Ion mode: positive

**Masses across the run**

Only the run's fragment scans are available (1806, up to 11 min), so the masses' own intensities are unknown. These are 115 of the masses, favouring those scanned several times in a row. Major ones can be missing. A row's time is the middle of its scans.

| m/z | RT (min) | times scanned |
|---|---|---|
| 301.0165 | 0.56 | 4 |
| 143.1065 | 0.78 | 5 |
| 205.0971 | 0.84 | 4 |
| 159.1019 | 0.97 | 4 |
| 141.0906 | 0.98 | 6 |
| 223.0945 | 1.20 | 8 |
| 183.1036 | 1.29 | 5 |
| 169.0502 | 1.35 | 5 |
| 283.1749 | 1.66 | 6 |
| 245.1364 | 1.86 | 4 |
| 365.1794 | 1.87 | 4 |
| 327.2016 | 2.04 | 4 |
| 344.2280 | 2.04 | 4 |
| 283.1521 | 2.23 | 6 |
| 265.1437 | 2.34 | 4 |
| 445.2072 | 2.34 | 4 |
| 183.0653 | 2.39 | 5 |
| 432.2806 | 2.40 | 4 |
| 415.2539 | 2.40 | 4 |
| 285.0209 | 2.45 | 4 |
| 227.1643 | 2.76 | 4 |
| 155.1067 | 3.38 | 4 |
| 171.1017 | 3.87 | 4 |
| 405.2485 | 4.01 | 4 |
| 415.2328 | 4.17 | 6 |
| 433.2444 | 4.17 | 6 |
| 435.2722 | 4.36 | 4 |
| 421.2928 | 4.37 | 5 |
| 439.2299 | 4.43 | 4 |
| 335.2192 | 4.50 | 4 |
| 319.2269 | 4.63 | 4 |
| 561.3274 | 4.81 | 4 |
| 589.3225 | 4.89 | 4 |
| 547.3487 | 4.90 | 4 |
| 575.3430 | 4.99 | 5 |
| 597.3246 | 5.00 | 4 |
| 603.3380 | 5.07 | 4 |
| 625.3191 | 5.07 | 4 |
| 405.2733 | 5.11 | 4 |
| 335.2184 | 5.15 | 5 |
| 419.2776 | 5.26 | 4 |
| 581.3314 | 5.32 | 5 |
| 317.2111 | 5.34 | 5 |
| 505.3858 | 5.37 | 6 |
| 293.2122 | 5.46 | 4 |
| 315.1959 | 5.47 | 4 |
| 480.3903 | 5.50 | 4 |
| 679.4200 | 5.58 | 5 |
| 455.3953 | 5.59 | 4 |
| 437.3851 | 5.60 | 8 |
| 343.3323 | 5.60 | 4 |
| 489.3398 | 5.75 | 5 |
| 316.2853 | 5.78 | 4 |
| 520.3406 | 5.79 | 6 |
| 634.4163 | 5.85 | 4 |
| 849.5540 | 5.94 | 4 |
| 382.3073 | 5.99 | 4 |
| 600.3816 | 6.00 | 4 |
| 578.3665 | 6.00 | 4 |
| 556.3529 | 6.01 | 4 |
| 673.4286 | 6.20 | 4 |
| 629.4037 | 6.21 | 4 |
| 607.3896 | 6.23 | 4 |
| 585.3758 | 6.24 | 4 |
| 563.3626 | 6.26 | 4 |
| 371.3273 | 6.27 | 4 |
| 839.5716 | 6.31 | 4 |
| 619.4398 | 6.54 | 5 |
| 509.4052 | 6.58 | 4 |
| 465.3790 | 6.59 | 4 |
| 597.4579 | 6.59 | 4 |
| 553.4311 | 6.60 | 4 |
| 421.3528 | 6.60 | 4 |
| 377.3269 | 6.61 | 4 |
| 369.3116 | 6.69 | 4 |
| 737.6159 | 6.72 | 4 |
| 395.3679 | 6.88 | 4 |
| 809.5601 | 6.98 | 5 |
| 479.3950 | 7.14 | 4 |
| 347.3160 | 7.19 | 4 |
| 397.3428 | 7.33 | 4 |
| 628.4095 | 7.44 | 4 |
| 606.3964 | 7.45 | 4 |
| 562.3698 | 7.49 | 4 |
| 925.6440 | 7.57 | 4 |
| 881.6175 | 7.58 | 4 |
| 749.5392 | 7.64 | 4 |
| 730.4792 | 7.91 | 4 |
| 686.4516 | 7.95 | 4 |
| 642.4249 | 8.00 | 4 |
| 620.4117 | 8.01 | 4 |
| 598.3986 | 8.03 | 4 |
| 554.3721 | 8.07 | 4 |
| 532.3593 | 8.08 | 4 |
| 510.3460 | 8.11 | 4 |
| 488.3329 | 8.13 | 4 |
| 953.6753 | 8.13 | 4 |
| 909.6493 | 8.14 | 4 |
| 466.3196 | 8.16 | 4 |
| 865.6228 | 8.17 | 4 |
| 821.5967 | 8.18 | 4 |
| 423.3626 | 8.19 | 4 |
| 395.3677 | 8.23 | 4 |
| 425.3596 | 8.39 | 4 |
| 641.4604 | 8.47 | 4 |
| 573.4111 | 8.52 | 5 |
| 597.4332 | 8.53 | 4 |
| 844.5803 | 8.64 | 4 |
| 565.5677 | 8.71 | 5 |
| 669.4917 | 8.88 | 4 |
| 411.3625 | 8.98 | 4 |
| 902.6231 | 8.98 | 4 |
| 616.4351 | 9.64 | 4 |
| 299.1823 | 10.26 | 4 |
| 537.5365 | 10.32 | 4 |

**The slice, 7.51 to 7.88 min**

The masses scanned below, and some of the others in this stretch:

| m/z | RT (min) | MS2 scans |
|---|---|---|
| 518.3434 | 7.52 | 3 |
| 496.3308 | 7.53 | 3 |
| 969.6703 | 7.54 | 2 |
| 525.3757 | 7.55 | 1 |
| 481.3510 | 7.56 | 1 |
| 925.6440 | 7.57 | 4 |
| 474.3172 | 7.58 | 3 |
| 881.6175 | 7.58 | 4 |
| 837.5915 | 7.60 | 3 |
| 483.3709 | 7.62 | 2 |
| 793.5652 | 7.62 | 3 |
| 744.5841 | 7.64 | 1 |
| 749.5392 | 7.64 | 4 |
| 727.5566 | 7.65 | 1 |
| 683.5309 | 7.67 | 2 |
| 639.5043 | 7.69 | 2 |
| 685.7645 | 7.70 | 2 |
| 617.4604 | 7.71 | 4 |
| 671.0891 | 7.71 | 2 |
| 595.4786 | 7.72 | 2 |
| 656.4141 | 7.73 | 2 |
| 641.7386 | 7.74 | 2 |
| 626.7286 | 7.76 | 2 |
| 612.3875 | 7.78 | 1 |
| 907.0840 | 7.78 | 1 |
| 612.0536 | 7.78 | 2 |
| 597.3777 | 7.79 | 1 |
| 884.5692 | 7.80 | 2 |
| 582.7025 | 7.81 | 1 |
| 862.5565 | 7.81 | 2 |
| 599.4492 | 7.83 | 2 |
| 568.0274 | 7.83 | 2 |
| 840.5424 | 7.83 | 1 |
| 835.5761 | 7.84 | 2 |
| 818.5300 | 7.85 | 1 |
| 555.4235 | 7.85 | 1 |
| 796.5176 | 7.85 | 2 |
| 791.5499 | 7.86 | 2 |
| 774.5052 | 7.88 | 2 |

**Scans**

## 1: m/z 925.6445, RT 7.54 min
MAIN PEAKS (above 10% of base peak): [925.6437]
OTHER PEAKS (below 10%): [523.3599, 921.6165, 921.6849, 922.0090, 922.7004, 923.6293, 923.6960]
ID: Tentative composition C46H94NaO16+. Another ion of the same compound would help confirm this.

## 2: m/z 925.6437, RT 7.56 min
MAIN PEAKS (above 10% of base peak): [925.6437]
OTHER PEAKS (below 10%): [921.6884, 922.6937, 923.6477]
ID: Tentative composition C46H94NaO16+. Another ion of the same compound would help confirm this.

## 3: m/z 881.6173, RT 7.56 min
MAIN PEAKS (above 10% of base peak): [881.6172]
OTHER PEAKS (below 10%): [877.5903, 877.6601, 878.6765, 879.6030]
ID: Tentative composition C44H90NaO15+. Another ion of the same compound would help confirm this.

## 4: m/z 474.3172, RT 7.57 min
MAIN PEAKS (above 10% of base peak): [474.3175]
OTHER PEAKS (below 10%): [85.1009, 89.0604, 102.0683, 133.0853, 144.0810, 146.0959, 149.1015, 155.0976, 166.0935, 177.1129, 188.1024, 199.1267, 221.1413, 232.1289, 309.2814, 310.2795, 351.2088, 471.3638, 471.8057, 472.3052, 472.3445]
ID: Fragments with one fitting formula: 146.0959 C10H12N+, 144.0810 C10H10N+, 85.1009 C6H13+.

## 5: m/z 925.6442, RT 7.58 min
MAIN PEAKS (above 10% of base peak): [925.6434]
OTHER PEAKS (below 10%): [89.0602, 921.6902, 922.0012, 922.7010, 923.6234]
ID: Tentative composition C46H94NaO16+. Another ion of the same compound would help confirm this.

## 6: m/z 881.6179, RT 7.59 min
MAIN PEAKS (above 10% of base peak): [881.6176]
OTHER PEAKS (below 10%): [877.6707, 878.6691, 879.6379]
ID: Tentative composition C44H90NaO15+. Another ion of the same compound would help confirm this.

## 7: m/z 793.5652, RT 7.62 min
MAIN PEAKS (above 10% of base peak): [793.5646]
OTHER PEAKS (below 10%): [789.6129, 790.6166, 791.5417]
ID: Tentative composition C40H82NaO13+. Another ion of the same compound would help confirm this.

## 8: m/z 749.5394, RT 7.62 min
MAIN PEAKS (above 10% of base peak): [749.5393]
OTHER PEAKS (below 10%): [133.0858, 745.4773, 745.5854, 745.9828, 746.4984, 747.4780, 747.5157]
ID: Tentative composition C38H78NaO12+. Another ion of the same compound would help confirm this.

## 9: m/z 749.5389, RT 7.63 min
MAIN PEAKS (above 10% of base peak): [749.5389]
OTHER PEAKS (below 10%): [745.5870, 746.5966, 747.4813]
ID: Tentative composition C38H78NaO12+. Another ion of the same compound would help confirm this.

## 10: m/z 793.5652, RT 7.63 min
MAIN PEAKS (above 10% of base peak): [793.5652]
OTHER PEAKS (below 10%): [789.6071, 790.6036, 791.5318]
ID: Tentative composition C40H82NaO13+. Another ion of the same compound would help confirm this.

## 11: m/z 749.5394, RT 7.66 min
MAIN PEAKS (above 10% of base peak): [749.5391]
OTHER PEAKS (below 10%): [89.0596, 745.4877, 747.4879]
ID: Tentative composition C38H78NaO12+. Another ion of the same compound would help confirm this.

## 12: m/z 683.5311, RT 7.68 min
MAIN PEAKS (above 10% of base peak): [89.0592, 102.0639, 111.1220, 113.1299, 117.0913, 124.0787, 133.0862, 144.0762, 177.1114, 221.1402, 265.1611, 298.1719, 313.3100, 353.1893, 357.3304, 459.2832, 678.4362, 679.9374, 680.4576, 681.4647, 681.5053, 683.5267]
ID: Tentative composition C36H75O11+. This scan alone may not settle the call.

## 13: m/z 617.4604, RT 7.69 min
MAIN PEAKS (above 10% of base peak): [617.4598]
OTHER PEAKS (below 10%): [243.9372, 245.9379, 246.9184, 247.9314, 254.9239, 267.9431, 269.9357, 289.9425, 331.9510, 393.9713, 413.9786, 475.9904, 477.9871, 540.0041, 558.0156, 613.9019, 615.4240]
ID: Tentative composition C32H66NaO9+. Another ion of the same compound would help confirm this.

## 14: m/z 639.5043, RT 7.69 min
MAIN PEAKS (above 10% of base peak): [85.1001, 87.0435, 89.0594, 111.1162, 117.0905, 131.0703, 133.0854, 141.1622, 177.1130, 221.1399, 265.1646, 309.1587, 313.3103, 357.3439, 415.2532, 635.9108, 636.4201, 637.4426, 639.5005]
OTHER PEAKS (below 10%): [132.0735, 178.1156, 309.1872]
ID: Tentative composition C34H71O10+. This scan alone may not settle the call.
Ranked candidates for C34H70O10 [M+H]+: CCCCCCCCCCCCCCCCOCCOCCOCCOCCOCCOCCOCCOCCOCCO 15%; CC(C)(C)OCCCCCCCCCCCCCCOCCOCCOCCOCCOCCOCCOCCOCCO 4%; none of these 81%
Peaks: 85.1001 C6H13+; 87.0435 C4H7O2+; 111.1162 C8H15+; 117.0905 C6H13O2+; 131.0703 C6H11O3+; 265.1646 C12H25O6+; 313.3103 C20H41O2+; 415.2532 C18H39O10+; 639.5005 precursor

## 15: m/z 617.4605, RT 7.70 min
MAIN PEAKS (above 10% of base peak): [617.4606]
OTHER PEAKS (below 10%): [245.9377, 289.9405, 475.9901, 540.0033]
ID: Tentative composition C32H66NaO9+. Another ion of the same compound would help confirm this.

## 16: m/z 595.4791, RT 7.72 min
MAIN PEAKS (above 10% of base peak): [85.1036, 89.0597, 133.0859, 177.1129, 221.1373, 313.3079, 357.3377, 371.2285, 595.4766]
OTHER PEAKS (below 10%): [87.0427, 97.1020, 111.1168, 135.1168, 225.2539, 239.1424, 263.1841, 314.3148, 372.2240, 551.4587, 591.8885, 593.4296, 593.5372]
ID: Likely formula C32H66O9 ([M+H]+, ion C32H67O9+). This scan alone may not settle the call.
Ranked candidates for C32H66O9 [M+H]+: CCCCCCCCCCCCCCCCOCCOCCOCCOCCOCCOCCOCCOCCO 34%; CC(C)(C)OCCCCCCCCCCCCCCOCCOCCOCCOCCOCCOCCOCCO 4%; CCCCCCCCCCCCCCCCC(O)COCCOCCOCCOCCOCCOCCOCCO 3%; none of these 59%
Peaks: 97.1020 C7H13+; 111.1168 C8H15+; 135.1168 C10H15+; 239.1424 C17H19O+; 263.1841 C13H27O5+; 371.2285 C16H35O9+; 595.4766 precursor

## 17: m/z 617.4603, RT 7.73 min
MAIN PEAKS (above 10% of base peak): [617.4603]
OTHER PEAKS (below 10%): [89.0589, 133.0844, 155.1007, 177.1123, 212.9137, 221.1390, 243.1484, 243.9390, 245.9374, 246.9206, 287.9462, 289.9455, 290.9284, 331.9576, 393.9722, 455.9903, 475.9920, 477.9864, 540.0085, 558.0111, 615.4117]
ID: Elutes with scan 16, and together they fit one molecule, C32H66O9, as [M+H]+ there and [M+Na]+ here. So this ion is probably C32H66NaO9+.

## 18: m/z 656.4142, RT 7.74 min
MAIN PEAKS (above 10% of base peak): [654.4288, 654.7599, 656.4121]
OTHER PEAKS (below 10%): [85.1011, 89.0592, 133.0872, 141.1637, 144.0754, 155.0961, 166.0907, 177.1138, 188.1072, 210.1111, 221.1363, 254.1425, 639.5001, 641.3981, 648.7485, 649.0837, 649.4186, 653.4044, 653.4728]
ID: Fragments with one fitting formula: 141.1637 C10H21+, 89.0592 C4H9O2+, 85.1011 C6H13+. Possible markers: 89.0592 (polyethylene glycol unit).

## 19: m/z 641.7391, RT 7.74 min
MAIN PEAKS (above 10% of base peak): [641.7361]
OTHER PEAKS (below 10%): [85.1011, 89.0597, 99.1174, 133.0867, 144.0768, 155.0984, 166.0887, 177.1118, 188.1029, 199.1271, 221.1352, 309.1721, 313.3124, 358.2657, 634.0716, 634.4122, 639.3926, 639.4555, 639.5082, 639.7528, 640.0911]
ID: Fragments with one fitting formula: 144.0768 C5H10N3O2+, 99.1174 C7H15+, 89.0597 C4H9O2+, 85.1011 C6H13+. Possible markers: 89.0597 (polyethylene glycol unit).

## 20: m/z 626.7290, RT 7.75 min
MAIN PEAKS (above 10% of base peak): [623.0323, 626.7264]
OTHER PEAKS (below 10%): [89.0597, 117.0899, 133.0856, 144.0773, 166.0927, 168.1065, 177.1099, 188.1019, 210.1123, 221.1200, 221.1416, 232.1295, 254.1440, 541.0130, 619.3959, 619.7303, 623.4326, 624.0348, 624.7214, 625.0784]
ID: Fragments with one fitting formula: 89.0597 C4H9O2+. Possible markers: 89.0597 (polyethylene glycol unit).

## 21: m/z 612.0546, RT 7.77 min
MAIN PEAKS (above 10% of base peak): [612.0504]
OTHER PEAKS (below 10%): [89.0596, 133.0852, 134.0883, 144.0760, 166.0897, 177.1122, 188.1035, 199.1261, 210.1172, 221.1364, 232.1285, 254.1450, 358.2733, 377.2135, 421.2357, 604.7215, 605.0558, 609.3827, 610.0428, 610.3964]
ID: Fragments with one fitting formula: 144.0760 C5H10N3O2+, 89.0596 C4H9O2+. Possible markers: 89.0596 (polyethylene glycol unit).

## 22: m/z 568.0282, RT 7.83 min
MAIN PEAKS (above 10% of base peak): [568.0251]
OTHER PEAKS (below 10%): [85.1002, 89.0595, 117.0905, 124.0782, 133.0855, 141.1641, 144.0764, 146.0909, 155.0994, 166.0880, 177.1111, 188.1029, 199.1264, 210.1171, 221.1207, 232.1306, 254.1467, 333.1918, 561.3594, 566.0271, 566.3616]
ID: Fragments with one fitting formula: 144.0764 C5H10N3O2+, 141.1641 C10H21+, 89.0595 C4H9O2+. Possible markers: 89.0595 (polyethylene glycol unit).

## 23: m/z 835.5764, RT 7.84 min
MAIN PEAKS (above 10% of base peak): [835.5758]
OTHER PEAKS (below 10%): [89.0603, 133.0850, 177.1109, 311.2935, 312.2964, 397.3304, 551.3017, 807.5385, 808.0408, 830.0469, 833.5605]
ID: Tentative composition C42H84NaO14+. Another ion of the same compound would help confirm this.

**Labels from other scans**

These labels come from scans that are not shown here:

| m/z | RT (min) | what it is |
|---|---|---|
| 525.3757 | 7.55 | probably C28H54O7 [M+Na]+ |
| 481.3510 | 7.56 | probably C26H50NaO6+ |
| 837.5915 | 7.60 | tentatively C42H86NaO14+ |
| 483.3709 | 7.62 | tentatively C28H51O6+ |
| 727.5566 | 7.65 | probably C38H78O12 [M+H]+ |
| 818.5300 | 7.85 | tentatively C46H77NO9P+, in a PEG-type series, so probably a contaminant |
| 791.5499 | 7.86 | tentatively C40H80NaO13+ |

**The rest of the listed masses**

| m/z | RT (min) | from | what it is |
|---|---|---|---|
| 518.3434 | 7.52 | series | probably an ethoxylated polymer, one of a series 44.026 Da apart in neutral mass |
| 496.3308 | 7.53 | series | probably an ethoxylated polymer, one of a series 44.026 Da apart in neutral mass |
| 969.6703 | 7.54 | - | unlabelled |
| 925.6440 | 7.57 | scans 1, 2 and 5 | tentatively C46H94NaO16+ |
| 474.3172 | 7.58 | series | probably an ethoxylated polymer, one of a series 44.026 Da apart in neutral mass |
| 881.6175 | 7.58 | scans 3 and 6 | tentatively C44H90NaO15+ |
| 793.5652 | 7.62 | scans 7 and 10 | tentatively C40H82NaO13+ |
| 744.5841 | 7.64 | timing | probably [M+NH4]+ of the molecule that gives 727.5566 (C38H78O12) |
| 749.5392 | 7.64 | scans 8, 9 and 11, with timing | probably [M+Na]+ of the molecule that gives 727.5566 (C38H78O12) |
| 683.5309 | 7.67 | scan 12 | tentatively C36H75O11+ |
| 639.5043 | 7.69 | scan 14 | tentatively C34H71O10+ |
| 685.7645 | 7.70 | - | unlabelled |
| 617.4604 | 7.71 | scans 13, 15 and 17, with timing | probably [M+Na]+ of the molecule that gives 595.4786 (C32H66O9) |
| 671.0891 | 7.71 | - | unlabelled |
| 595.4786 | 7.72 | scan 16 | probably C32H66O9 [M+H]+ |
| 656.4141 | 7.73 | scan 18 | unlabelled |
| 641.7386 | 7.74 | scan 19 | unlabelled |
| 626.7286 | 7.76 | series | probably an ethoxylated polymer, one of a series 44.026 Da apart in neutral mass |
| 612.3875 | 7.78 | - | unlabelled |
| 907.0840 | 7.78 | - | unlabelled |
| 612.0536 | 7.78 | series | probably an ethoxylated polymer, one of a series 44.026 Da apart in neutral mass |
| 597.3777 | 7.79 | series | probably an ethoxylated polymer, one of a series 44.026 Da apart in neutral mass |
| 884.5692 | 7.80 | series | probably an ethoxylated polymer, one of a series 44.026 Da apart in neutral mass |
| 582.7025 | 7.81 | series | probably an ethoxylated polymer, one of a series 44.026 Da apart in neutral mass |
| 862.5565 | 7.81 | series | probably an ethoxylated polymer, one of a series 44.026 Da apart in neutral mass |
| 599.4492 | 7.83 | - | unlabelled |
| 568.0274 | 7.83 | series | probably an ethoxylated polymer, one of a series 44.026 Da apart in neutral mass |
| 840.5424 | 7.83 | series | probably an ethoxylated polymer, one of a series 44.026 Da apart in neutral mass |
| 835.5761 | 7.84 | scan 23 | tentatively C42H84NaO14+ |
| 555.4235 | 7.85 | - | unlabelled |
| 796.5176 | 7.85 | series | probably an ethoxylated polymer, one of a series 44.026 Da apart in neutral mass |
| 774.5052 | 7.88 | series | probably an ethoxylated polymer, one of a series 44.026 Da apart in neutral mass |

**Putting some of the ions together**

- At 7.65 min, 3 masses probably come from one molecule, C38H78O12: 727.5566 [M+H]+, 749.5392 [M+Na]+ and 744.5841 [M+NH4]+.
- At 7.72 min, 2 masses probably come from one molecule, C32H66O9: 595.4786 [M+H]+ and 617.4604 [M+Na]+.